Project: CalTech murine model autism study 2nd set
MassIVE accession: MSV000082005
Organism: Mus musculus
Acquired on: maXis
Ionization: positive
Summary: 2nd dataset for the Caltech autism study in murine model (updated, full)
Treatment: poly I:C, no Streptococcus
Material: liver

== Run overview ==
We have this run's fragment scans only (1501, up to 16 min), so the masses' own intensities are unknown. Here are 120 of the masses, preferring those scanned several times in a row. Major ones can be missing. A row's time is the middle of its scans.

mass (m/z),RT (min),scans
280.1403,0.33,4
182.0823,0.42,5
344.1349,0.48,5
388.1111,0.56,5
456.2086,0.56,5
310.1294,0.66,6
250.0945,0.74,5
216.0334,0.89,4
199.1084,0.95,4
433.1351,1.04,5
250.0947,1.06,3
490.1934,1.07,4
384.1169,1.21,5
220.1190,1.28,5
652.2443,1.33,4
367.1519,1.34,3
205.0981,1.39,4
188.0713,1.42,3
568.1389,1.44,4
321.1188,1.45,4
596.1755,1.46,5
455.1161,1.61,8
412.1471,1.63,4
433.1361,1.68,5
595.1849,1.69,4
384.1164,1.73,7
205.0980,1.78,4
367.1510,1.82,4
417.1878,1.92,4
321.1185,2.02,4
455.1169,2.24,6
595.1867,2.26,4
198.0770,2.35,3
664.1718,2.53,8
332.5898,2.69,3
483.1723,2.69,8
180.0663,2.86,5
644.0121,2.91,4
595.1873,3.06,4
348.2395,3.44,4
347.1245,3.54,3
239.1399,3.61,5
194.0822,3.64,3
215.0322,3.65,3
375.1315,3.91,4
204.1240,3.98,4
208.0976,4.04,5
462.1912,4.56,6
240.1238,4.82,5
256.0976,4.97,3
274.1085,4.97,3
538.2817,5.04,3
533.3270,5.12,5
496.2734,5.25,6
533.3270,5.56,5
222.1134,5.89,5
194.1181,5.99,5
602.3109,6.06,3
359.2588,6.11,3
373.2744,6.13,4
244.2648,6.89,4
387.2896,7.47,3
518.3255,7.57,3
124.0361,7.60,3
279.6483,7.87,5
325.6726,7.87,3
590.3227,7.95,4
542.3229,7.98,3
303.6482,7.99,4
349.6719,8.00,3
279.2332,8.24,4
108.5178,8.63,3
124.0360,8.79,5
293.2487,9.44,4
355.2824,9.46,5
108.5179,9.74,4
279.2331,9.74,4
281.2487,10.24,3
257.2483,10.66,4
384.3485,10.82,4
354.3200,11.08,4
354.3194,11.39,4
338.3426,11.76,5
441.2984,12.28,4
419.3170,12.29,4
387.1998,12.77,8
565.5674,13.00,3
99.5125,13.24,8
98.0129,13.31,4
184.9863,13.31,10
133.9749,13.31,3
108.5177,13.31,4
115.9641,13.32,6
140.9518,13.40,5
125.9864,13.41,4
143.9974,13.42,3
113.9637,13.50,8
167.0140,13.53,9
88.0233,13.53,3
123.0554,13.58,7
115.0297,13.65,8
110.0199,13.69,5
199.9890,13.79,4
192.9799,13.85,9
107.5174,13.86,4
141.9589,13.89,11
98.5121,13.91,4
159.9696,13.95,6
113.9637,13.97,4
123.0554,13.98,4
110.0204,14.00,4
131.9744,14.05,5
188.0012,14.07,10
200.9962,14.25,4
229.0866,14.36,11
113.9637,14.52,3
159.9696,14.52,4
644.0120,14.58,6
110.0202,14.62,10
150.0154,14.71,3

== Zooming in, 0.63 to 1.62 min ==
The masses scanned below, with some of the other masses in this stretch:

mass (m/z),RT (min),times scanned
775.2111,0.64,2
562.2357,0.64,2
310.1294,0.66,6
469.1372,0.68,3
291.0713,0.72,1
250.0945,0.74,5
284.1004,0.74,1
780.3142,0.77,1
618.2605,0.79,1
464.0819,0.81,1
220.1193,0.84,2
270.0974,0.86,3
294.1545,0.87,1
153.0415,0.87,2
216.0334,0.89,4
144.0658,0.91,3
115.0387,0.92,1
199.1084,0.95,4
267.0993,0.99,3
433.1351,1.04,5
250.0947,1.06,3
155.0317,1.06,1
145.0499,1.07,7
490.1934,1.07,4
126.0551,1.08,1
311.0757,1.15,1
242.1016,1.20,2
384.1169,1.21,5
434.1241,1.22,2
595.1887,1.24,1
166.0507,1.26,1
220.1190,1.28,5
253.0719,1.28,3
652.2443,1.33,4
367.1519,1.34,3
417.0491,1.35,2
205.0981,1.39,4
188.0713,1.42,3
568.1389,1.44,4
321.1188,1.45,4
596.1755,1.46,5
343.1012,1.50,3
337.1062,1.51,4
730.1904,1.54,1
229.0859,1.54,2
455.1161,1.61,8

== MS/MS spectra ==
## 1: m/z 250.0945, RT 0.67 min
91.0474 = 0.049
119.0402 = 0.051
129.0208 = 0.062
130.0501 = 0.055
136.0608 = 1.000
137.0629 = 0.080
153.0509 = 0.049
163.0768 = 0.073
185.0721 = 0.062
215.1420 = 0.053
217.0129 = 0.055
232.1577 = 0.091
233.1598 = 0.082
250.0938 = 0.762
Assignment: Likely formula C10H11N5O3 ([M+H]+, ion C10H12N5O3+). A better scan would help confirm this.
Fragment ions:
m/z 250.0938 C10H12N5O3+ precursor
m/z 136.0608 C5H6N5+
m/z 130.0501 C5H8NO3+
Candidates for C10H11N5O3 [M+H]+, with the chance of each:
0.09 Nc1ncnc2c1ncn2C1OC(CO)C=C1O
0.05 Nc1ncnc2c1ncn2C1C=C(O)C(CO)O1 (in silico)
0.03 Nc1ncnc2c1ncn2C1OC(CO)C2OC21
0.83 other

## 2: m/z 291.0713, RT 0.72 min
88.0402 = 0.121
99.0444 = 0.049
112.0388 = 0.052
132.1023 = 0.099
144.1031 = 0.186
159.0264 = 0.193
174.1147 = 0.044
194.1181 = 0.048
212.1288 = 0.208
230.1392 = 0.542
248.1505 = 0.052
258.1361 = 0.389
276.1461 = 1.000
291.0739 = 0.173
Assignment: Ion formula probably C10H12N4NaO5+. Much of the strong signal is not assigned to this ion.

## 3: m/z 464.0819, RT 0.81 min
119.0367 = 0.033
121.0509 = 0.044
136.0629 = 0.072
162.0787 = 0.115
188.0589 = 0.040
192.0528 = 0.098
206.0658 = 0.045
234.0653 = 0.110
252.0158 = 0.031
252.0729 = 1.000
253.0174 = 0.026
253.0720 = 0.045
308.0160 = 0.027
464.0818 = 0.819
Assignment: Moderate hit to 2-[[9-[(2S,3S,4R,5R)-3,4-dihydroxy-5-(phosphonooxymethyl)oxolan-2-yl]purin-6-yl]amino]butanedioic acid, O=C(O)CC(Nc1ncnc2c1ncn2C1OC(COP(=O)(O)O)C(O)C1O)C(=O)O; C14H18N5O11P as [M+H]+. The formula is firmer than the structure.

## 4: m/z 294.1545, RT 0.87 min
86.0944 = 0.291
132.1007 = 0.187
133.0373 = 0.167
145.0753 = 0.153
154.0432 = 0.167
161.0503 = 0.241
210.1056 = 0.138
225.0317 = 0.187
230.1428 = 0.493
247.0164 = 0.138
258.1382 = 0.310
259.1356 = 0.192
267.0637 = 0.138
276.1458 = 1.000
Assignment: The ion is C12H24NO7+. A better scan would help confirm this. Much of the strong signal is not assigned to this ion.

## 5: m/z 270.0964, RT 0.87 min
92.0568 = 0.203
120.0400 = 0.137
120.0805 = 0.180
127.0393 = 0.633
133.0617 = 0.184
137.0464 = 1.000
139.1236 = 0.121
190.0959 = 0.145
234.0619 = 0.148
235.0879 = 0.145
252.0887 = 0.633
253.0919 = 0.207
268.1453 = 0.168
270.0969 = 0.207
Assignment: Ion formula probably C12H16NO6+. A better scan would help confirm this.
Fragment ions:
m/z 270.0969 C12H16NO6+ precursor
m/z 252.0887 C12H14NO5+ (loss of H2O)
m/z 137.0464 C7H7NO2+•
m/z 127.0393 C6H7O3+
m/z 120.0805 C8H10N+

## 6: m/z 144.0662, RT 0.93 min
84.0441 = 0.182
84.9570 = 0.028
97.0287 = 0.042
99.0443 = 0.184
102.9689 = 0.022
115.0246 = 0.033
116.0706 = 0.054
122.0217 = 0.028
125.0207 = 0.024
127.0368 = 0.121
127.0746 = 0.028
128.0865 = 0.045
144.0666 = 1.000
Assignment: Likely formula C6H9NO3 ([M+H]+, ion C6H10NO3+).
Fragment ions:
m/z 144.0666 C6H10NO3+ precursor
m/z 116.0706 C5H10NO2+ (loss of CO)
m/z 99.0443 C5H7O2+ (loss of CH3NO)
m/z 97.0287 C5H5O2+ (loss of CH5NO)
m/z 84.0441 C4H6NO+ (loss of C2H4O2)

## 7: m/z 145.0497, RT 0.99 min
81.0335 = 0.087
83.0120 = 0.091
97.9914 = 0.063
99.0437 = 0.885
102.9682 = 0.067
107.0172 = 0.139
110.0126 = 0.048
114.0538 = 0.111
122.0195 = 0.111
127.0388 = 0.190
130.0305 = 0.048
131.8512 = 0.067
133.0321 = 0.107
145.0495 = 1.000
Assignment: The ion is C6H9O4+.
Fragment ions:
m/z 145.0495 C6H9O4+ precursor
m/z 127.0388 C6H7O3+ (loss of H2O)
m/z 99.0437 C5H7O2+ (loss of CH2O2)
m/z 83.0120 C4H3O2+ (loss of C2H6O2)
m/z 81.0335 C5H5O+ (loss of CH2O2 + H2O)

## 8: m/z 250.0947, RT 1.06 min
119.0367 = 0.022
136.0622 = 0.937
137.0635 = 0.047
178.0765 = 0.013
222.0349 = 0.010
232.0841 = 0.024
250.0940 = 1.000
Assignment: The ion is C10H12N5O3+.
Fragment ions:
m/z 250.0940 C10H12N5O3+ precursor
m/z 136.0622 C5H6N5+

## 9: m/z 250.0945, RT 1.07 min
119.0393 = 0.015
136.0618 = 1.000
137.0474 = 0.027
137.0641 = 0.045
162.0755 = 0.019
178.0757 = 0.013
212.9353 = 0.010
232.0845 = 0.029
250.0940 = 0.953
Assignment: The ion is C10H12N5O3+.
Fragment ions:
m/z 250.0940 C10H12N5O3+ precursor
m/z 136.0618 C5H6N5+

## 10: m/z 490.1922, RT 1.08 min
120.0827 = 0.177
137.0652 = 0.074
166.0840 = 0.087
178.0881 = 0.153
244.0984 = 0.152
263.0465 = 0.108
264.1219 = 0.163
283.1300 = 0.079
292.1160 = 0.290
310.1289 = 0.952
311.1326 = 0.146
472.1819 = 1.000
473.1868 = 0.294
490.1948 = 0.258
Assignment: Likely formula C21H31NO12 ([M+H]+, ion C21H32NO12+).
Fragment ions:
m/z 490.1948 C21H32NO12+ precursor
m/z 472.1819 C21H30NO11+ (loss of H2O)
m/z 310.1289 C15H20NO6+
m/z 264.1219 C14H18NO4+
m/z 244.0984 C14H14NO3+

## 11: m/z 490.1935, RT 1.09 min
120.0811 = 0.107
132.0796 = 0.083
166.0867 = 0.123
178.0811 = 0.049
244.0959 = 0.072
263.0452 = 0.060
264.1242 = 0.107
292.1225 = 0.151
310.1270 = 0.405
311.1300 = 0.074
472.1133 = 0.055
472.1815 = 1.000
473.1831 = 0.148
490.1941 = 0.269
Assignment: Likely formula C21H31NO12 ([M+H]+, ion C21H32NO12+).
Fragment ions:
m/z 490.1941 C21H32NO12+ precursor
m/z 472.1815 C21H30NO11+ (loss of H2O)
m/z 264.1242 C14H18NO4+
m/z 244.0959 C14H14NO3+
m/z 166.0867 C9H12NO2+
m/z 120.0811 C8H10N+

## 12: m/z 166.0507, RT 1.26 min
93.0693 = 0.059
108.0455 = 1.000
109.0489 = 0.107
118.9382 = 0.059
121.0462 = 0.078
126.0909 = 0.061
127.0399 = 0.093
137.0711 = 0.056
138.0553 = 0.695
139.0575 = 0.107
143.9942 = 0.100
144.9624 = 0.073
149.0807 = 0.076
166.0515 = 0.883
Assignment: Likely formula C8H7NO3 ([M+H]+, ion C8H8NO3+). A better scan would help confirm this.
Fragment ions:
m/z 166.0515 C8H8NO3+ precursor
m/z 138.0553 C7H8NO2+ (loss of CO)
m/z 127.0399 C6H7O3+ (loss of C2HN)
m/z 108.0455 C6H6NO+ (loss of C2H2O2)
Candidates for C8H7NO3 [M+H]+, with the chance of each:
0.07 N-(1,3-benzodioxol-5-yl)formamide, O=CNc1ccc2c(c1)OCO2
0.03 3-oxo-1,4-dihydropyrrolo[2,1-c][1,4]oxazine-6-carbaldehyde, O=Cc1ccc2n1CC(=O)OC2
0.03 6-amino-1,3-benzodioxole-5-carbaldehyde, Nc1cc2c(cc1C=O)OCO2
0.87 other

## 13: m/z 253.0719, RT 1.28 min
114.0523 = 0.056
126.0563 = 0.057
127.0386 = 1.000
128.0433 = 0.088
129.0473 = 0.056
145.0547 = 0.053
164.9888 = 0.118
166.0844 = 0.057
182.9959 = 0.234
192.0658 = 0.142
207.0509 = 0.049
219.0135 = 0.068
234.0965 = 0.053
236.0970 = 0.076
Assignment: Ion formula probably C12H13O6+. A better scan would help confirm this.
Fragment ions:
m/z 127.0386 C6H7O3+

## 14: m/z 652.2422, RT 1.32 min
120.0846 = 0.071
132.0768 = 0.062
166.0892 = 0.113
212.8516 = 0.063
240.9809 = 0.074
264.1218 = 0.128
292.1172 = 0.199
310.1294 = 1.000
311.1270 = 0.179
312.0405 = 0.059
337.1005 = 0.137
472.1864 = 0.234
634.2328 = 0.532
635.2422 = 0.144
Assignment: Ion formula probably C27H42NO17+.
Fragment ions:
m/z 635.2422 C27H41NO16+•
m/z 634.2328 C27H40NO16+ (loss of H2O)
m/z 311.1270 C19H19O4+
m/z 310.1294 C15H20NO6+
m/z 292.1172 C15H18NO5+
m/z 264.1218 C14H18NO4+

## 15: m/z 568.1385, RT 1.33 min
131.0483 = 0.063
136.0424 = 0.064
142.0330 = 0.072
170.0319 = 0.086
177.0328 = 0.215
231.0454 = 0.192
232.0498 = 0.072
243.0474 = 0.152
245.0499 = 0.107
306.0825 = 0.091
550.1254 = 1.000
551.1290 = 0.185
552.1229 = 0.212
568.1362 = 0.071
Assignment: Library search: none. Tentative formulas, best first: C27H26N3O9S+, score 0.12. Neutral losses: H2O to 550.1254.

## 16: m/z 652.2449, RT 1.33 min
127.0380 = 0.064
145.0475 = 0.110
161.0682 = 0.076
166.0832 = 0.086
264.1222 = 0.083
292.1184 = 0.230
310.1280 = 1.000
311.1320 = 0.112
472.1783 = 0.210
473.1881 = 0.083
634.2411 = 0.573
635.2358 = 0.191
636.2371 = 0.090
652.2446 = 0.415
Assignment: Likely formula C27H41NO17 ([M+H]+, ion C27H42NO17+).
Fragment ions:
m/z 652.2446 C27H42NO17+ precursor
m/z 473.1881 C18H33O14+
m/z 310.1280 C15H20NO6+
m/z 292.1184 C15H18NO5+
m/z 264.1222 C14H18NO4+
m/z 127.0380 C6H7O3+
Candidates for C27H41NO17 [M+H]+, with the chance of each:
0.13 O=C(O)C(Cc1ccccc1)NCC1(O)OCC(O)C(OC2OC(CO)C(OC3OC(CO)C(O)C(O)C3O)C(O)C2O)C1O (in silico)
0.87 other

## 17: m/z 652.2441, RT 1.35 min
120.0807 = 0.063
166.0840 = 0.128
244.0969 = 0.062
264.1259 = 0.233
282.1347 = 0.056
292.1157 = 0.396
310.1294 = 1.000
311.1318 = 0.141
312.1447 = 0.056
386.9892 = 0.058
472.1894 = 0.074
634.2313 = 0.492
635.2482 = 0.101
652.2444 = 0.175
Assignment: Likely formula C27H41NO17 ([M+H]+, ion C27H42NO17+).
Fragment ions:
m/z 652.2444 C27H42NO17+ precursor
m/z 635.2482 C27H41NO16+•
m/z 634.2313 C27H40NO16+ (loss of H2O)
m/z 312.1447 C15H22NO6+
m/z 310.1294 C15H20NO6+
m/z 282.1347 C14H20NO5+
m/z 244.0969 C14H14NO3+
m/z 120.0807 C8H10N+

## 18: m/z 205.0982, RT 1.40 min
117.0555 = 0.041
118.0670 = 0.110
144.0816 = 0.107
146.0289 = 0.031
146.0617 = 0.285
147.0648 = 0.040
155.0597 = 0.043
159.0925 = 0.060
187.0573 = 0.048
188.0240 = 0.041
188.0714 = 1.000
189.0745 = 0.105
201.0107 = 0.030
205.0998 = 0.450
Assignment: Likely Tryptophan, NC(Cc1c[nH]c2ccccc12)C(=O)O (C11H12N2O2, [M+H]+). Class: Indoles and derivatives. A better scan would help confirm this.
Fragment ions:
m/z 205.0998 C11H13N2O2+ precursor
m/z 188.0714 C11H10NO2+ (loss of NH3)
m/z 159.0925 C10H11N2+ tryptophan immonium
m/z 155.0597 C10H7N2+
m/z 144.0816 C10H10N+ (loss of CH3NO2)
Candidates for C11H12N2O2 [M+H]+, with the chance of each:
0.74 Tryptophan, NC(Cc1c[nH]c2ccccc12)C(=O)O
0.03 2-(1H-indol-3-ylmethylamino)acetic acid, O=C(O)CNCc1c[nH]c2ccccc12
0.23 other

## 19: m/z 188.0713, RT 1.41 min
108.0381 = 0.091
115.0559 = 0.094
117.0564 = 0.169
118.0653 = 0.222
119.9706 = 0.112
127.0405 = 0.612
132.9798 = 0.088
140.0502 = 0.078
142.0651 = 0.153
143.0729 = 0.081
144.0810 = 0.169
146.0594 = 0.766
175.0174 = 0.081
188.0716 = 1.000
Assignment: Appears at about the same time as scan 18, and the two masses fit one molecule, C11H12N2O2, as [M+H]+ there and [M+H-NH3]+ here. The ion is then C11H10NO2+.
Fragment ions:
m/z 188.0716 C11H10NO2+ precursor
m/z 146.0594 C9H8NO+ (loss of C2H2O)
m/z 144.0810 C10H10N+ (loss of CO2)
m/z 143.0729 C10H9N+•
m/z 142.0651 C10H8N+ (loss of CH2O2)
m/z 140.0502 C10H6N+ (loss of CH4O2)
m/z 118.0653 C8H8N+ (loss of C3H2O2)
m/z 117.0564 C8H7N+•

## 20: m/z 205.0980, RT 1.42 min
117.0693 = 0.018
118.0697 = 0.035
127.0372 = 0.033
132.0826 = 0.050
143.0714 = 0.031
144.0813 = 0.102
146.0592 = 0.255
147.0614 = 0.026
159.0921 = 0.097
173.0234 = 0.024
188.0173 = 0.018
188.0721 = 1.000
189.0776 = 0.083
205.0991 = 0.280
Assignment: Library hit: Tryptophan; C11H12N2O2; [M+H]+; NC(Cc1c[nH]c2ccccc12)C(=O)O. The spectrum does not separate it from O=C(O)CNCc1c[nH]c2ccccc12. Compound class: Organoheterocyclic compounds / Indoles and derivatives.
Fragment ions:
m/z 205.0991 C11H13N2O2+ precursor
m/z 188.0721 C11H10NO2+ (loss of NH3)
m/z 159.0921 C10H11N2+ (loss of CH2O2)
m/z 146.0592 C9H8NO+ (loss of C2H5NO)
m/z 144.0813 C10H10N+ (loss of CH3NO2)

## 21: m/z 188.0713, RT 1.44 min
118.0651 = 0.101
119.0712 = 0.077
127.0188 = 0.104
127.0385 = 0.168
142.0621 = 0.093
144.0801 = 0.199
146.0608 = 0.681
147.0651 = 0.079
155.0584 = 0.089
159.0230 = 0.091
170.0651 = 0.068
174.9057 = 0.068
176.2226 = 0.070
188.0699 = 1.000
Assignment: Elutes with scan 18, and the two masses fit one molecule, C11H12N2O2, as [M+H]+ there and [M+H-NH3]+ here. So this ion is probably C11H10NO2+.
Fragment ions:
m/z 188.0699 C11H10NO2+ precursor
m/z 146.0608 C9H8NO+ (loss of C2H2O)
m/z 144.0801 C10H10N+ (loss of CO2)
m/z 118.0651 C8H8N+ (loss of C3H2O2)

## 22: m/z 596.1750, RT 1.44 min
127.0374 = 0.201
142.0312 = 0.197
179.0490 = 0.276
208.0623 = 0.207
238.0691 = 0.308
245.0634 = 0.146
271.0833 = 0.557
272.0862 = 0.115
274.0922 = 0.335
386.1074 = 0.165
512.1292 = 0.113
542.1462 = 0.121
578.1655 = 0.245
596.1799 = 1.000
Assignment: C23H27FN7O11+ fits the precursor's mass; [M+H]+ of C23H26FN7O11. Structure not assigned.
Fragment ions:
m/z 596.1799 C23H27FN7O11+ precursor
m/z 578.1655 C23H25FN7O10+ (loss of H2O)
m/z 542.1462 C23H21FN7O8+ (loss of 3 H2O)
m/z 142.0312 C6H5FNO2+

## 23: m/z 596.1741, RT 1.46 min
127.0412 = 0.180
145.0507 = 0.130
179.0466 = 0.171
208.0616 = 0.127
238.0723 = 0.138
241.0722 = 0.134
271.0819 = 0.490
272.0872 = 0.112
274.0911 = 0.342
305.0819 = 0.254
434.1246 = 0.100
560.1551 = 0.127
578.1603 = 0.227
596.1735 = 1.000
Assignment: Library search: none. Tentative formulas, best first: C28H31NNaO12+, score 0.64; C25H30N3O14+, score 0.32. The first would be C28H31NO12 as [M+Na]+. If C28H31NNaO12+: assigned ions: 578.1603 C28H29NNaO11+, 305.0819 C19H13O4+, 271.0819 C12H15O7+, 241.0722 C11H13O6+, 238.0723 C11H12NO5+, 208.0616 C10H10NO4+, 179.0466 C11H8NaO+, 145.0507 C6H9O4+. Neutral losses: 2 H2O to 560.1551, C6H10O5 to 434.1246.

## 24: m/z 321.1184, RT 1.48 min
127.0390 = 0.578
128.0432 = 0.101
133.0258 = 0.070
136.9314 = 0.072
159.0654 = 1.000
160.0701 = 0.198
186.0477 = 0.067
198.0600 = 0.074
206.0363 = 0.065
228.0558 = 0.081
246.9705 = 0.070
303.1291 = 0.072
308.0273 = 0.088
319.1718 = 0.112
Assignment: Likely formula C13H20O9 ([M+H]+, ion C13H21O9+).
Fragment ions:
m/z 159.0654 C7H11O4+
m/z 127.0390 C6H7O3+

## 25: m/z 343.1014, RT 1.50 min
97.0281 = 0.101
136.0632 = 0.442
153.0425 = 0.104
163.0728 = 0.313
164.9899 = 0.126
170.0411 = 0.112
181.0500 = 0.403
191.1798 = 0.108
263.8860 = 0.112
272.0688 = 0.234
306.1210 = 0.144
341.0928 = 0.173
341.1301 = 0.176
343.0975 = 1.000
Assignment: Comes out with scan 24, and the two masses fit one molecule, C13H20O9, as [M+H]+ there and [M+Na]+ here. The ion is then C13H20NaO9+.

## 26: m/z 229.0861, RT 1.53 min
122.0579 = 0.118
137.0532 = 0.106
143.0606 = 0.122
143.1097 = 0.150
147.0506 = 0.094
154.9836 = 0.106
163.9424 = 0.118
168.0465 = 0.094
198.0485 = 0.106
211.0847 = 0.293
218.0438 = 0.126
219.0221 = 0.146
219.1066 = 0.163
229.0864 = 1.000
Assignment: Ion formula probably C14H13O3+. A better scan would help confirm this. Much of the strong signal is not assigned to this ion.

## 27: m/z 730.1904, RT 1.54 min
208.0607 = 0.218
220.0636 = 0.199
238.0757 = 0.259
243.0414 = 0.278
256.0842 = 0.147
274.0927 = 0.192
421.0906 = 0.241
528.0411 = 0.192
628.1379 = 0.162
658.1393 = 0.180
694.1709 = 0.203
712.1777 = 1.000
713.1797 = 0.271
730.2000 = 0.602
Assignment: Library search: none. No formula scored well. Neutral losses: H2O to 712.1777, 2 H2O to 694.1709.

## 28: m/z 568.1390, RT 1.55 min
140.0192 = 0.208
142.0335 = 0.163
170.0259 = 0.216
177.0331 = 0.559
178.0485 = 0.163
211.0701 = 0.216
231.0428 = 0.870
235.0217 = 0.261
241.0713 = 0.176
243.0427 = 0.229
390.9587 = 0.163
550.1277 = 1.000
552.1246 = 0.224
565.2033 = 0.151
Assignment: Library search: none. Tentative formulas, best first: C24H24F2N3O11+, score 0.20; C27H26N3O9S+, score 0.19; C21H25F3N3O12+, score 0.16. Neutral losses: H2O to 550.1277.

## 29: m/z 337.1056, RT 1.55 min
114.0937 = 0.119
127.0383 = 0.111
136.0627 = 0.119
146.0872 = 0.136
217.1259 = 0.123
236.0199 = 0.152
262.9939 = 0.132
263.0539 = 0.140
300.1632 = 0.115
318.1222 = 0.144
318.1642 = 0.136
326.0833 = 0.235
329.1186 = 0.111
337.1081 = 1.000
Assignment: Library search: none. No formula scored well.

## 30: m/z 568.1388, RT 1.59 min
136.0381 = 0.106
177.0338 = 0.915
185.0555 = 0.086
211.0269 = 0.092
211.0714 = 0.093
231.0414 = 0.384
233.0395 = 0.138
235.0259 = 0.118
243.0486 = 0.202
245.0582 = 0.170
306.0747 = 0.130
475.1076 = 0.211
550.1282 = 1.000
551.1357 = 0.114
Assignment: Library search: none. Tentative formulas, best first: C27H26N3O9S+, score 0.12. Neutral losses: H2O to 550.1282.

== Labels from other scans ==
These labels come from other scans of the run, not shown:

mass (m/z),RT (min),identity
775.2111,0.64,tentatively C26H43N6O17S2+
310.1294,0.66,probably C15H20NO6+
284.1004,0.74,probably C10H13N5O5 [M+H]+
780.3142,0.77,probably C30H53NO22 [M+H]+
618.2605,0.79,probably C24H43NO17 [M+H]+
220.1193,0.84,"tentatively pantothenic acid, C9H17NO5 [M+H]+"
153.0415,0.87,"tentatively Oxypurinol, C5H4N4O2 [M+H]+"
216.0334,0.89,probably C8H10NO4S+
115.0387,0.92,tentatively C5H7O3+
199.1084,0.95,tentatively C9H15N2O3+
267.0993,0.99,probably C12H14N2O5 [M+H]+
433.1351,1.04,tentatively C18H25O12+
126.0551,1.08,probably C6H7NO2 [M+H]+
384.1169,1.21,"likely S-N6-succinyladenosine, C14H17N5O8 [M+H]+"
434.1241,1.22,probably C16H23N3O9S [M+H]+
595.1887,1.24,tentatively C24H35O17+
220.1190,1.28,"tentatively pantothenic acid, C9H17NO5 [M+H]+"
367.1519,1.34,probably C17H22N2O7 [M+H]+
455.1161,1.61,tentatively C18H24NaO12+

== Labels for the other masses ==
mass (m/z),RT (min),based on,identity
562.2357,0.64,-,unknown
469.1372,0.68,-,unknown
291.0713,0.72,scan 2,tentatively C10H12N4NaO5+ (the spectrum may be mixed)
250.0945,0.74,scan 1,probably C10H11N5O3 [M+H]+
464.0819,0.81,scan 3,"tentatively 2-[[9-[(2S,3S,4R,5R)-3,4-dihydroxy-5-(phosphonooxymethyl)oxolan-2-yl]purin-6-yl]amino]butanedioic acid or an isomer, C14H18N5O11P [M+H]+"
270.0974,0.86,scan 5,tentatively C12H16NO6+
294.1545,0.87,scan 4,probably C12H24NO7+ (the spectrum may be mixed)
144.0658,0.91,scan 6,probably C6H9NO3 [M+H]+
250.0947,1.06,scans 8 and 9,C10H12N5O3+
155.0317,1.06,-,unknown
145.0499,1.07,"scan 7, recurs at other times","C6H9O4+ (perhaps background, or a peak's tail)"
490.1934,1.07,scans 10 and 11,probably C21H31NO12 [M+H]+
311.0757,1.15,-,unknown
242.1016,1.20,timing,probably [M+Na]+ of the molecule that gives 220.1190 (tentatively pantothenic acid)
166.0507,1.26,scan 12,probably C8H7NO3 [M+H]+
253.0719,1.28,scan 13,tentatively C12H13O6+
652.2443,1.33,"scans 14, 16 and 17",probably C27H41NO17 [M+H]+
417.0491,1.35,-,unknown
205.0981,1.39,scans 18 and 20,"likely Tryptophan, C11H12N2O2 [M+H]+"
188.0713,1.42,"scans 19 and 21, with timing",probably [M+H-NH3]+ of the molecule that gives 205.0981 (likely Tryptophan)
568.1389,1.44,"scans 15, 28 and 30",unknown
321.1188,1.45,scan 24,probably C13H20O9 [M+H]+
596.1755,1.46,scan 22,probably C23H26FN7O11 [M+H]+
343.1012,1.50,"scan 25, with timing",probably [M+Na]+ of the molecule that gives 321.1188 (C13H20O9)
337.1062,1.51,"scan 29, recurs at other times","unknown (perhaps background, or a peak's tail)"
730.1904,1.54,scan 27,unknown
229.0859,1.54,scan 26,tentatively C14H13O3+ (the spectrum may be mixed)

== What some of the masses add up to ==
- At 1.28 min, 2 masses probably come from one molecule, tentatively pantothenic acid (C9H17NO5): 220.1190 [M+H]+ and 242.1016 [M+Na]+.
- At 1.39 min, 2 masses probably come from one molecule, likely Tryptophan (C11H12N2O2): 205.0981 [M+H]+ and 188.0713 [M+H-NH3]+.
- At 1.45 min, 2 masses probably come from one molecule, C13H20O9: 321.1188 [M+H]+ and 343.1012 [M+Na]+.